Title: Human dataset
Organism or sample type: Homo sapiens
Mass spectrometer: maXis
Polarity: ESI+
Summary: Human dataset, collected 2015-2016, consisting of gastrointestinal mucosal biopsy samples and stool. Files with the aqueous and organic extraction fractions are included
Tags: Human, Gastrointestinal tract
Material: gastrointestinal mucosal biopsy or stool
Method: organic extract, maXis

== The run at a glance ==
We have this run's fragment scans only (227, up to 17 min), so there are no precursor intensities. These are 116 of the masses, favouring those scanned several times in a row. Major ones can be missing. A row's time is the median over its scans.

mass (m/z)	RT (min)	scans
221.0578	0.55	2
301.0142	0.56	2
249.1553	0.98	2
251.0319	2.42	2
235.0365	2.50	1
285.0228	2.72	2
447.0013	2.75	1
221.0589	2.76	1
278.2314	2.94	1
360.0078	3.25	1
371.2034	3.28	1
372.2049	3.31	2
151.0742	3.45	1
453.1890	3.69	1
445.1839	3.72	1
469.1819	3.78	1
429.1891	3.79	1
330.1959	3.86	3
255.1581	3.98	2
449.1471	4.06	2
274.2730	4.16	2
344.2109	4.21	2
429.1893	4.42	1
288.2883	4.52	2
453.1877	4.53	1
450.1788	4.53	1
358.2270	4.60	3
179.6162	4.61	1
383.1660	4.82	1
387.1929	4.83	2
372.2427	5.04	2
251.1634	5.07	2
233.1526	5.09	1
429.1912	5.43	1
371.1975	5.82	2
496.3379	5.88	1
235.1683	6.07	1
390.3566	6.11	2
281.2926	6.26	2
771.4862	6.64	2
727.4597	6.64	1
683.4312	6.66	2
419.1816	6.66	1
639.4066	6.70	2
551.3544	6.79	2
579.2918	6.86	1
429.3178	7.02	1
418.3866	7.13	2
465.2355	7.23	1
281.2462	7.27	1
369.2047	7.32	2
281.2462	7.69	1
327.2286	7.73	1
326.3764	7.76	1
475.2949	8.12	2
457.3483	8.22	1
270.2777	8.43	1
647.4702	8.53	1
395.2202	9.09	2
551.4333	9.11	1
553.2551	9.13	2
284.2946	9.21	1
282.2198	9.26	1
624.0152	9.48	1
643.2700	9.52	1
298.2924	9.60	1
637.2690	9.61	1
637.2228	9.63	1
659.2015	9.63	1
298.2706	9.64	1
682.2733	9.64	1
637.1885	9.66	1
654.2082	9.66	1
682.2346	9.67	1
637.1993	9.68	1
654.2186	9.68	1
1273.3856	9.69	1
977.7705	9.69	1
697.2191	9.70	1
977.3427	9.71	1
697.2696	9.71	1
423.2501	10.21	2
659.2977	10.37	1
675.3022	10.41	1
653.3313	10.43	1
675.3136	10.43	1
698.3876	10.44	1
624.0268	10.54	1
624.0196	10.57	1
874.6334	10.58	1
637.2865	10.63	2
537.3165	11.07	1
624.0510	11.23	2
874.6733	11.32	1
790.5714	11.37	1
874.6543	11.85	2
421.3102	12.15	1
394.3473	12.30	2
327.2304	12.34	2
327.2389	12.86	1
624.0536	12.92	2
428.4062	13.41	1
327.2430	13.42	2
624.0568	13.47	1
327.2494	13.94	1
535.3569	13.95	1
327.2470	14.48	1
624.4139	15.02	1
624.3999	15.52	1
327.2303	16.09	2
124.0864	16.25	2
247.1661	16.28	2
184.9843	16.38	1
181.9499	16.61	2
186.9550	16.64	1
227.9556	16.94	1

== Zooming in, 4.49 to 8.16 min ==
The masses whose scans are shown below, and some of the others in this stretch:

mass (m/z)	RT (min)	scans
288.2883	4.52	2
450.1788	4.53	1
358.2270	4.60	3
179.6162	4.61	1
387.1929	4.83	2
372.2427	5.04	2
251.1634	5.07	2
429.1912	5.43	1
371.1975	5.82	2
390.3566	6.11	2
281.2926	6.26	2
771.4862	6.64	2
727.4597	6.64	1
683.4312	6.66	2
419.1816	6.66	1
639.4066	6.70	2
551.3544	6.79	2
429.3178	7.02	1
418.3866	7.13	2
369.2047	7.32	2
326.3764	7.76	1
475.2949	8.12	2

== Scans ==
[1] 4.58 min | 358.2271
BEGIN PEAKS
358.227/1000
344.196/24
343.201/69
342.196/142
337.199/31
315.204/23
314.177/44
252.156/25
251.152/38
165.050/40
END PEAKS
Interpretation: Ion formula probably C24H28N3+.

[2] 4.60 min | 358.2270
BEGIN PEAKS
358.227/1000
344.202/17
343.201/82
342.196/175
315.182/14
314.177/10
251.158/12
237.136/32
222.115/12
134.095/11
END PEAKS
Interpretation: Tentatively CNc1ccc(C(=C2C=CC(=[N+](C)C)C=C2)c2ccc(N(C)C)cc2)cc1 or a related isomer (C24H28N3, [M]+).
Peak assignments:
  134.095 C9H12N+
  237.136 C16H17N2+
  315.182 C22H23N2+ (C2H5N lost)
  342.196 C23H24N3+ (CH4 lost)
  358.227 C24H28N3+ precursor
Possible structures for C24H28N3 [M]+ (probability):
  0.35 CNc1ccc(C(=C2C=CC(=[N+](C)C)C=C2)c2ccc(N(C)C)cc2)cc1
  0.65 something else

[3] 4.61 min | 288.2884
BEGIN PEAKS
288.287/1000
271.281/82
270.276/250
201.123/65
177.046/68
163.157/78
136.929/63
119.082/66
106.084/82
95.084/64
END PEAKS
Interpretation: Ion formula probably C17H38NO2+.

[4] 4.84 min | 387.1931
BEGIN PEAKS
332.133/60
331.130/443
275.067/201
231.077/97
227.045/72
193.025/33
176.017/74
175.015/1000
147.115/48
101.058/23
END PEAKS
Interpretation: Ion formula probably C19H32O6P+.
Peak assignments:
  147.115 C11H15+
  175.015 C6H8O4P+
  227.045 C10H12O4P+
  231.077 C10H16O4P+
  275.067 C11H16O6P+
  331.130 C15H24O6P+ (C4H8 lost)
Possible structures for C19H31O6P [M+H]+ (probability):
  0.18 CC(C)(C)c1ccc(OP2(=O)OCC(CO)(CO)CO2)c(C(C)(C)C)c1 (in silico)
  0.82 something else

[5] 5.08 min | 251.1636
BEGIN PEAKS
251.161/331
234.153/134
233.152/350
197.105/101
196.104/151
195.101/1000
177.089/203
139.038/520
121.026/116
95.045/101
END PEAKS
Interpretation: Tentatively 3,5-Di-Tert-Butyl-4-Hydroxybenzoic Acid, CC(C)(C)c1cc(C(=O)O)cc(C(C)(C)C)c1O (C15H22O3, [M+H]+). Class: Benzene and substituted derivatives.
Peak assignments:
  139.038 C7H7O3+
  177.089 C11H13O2+ (C4H10O lost)
  195.101 C11H15O3+ (C4H8 lost)
  233.152 C15H21O2+ (H2O lost)
  251.161 C15H23O3+ precursor
Possible structures for C15H22O3 [M+H]+ (probability):
  0.68 3,5-Di-Tert-Butyl-4-Hydroxybenzoic Acid, CC(C)(C)c1cc(C(=O)O)cc(C(C)(C)C)c1O
  0.32 something else

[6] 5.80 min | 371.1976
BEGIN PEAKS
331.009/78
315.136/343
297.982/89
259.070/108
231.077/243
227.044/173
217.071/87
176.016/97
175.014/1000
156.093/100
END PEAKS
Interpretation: Ion formula probably C19H32O5P+. A better scan would help confirm this.
Peak assignments:
  175.014 C6H8O4P+
  231.077 C10H16O4P+
  259.070 C11H16O5P+
  315.136 C15H24O5P+ (C4H8 lost)

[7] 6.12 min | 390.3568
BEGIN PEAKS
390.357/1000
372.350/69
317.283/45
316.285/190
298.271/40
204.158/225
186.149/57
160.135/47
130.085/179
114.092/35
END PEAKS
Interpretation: Ranked ion formulas (unconfirmed): C22H48NO4+ 0.91. Top candidate: [M+H]+ of C22H47NO4. If C22H48NO4+: fragments: 316.285 C18H38NO3+, 204.158 C10H22NO3+, 186.149 C10H20NO2+, 130.085 C6H12NO2+, 114.092 C6H12NO+.

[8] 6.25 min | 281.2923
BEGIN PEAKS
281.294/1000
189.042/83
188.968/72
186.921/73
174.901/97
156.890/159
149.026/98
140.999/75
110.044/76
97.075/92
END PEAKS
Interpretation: Unassigned.

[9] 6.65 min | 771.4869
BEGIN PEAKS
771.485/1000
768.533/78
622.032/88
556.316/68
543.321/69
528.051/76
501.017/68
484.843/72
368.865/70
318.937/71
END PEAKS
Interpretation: Ion formula probably C39H72NaO13+. This ion alone may not settle the call.

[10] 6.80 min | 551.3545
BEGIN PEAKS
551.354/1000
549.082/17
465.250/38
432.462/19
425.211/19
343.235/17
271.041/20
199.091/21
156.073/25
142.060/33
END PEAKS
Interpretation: The ion is C29H52NaO8+. This ion alone may not settle the call.

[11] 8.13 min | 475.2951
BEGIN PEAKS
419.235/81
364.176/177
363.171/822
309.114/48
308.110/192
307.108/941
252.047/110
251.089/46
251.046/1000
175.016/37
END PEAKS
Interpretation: C28H44O4P+; most likely C28H43O4P as [M+H]+. No structure assigned. Class: Organic phosphoric acids and derivatives.
Peak assignments:
  251.046 C12H12O4P+
  307.108 C16H20O4P+
  363.171 C20H28O4P+
  419.235 C24H36O4P+ (C4H8 lost)

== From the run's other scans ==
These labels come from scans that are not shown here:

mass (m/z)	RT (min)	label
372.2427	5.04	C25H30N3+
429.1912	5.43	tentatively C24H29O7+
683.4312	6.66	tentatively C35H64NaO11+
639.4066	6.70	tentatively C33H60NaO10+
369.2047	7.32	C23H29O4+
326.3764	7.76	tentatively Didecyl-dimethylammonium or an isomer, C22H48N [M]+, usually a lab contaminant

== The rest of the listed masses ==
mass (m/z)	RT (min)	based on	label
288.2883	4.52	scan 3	tentatively C17H38NO2+
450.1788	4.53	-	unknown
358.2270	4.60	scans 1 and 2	tentatively CNc1ccc(C(=C2C=CC(=[N+](C)C)C=C2)c2ccc(N(C)C)cc2)cc1 or an isomer, C24H28N3 [M]+, usually a lab contaminant
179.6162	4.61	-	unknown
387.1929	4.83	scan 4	tentatively C19H32O6P+
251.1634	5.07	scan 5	tentatively 3,5-Di-Tert-Butyl-4-Hydroxybenzoic Acid, C15H22O3 [M+H]+, usually a lab contaminant
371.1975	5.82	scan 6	tentatively C19H32O5P+
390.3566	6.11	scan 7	unknown
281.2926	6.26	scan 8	unknown
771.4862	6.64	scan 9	tentatively C39H72NaO13+
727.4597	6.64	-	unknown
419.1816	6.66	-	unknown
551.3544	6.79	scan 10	probably C29H52NaO8+
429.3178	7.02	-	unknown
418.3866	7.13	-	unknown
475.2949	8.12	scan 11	probably C28H43O4P [M+H]+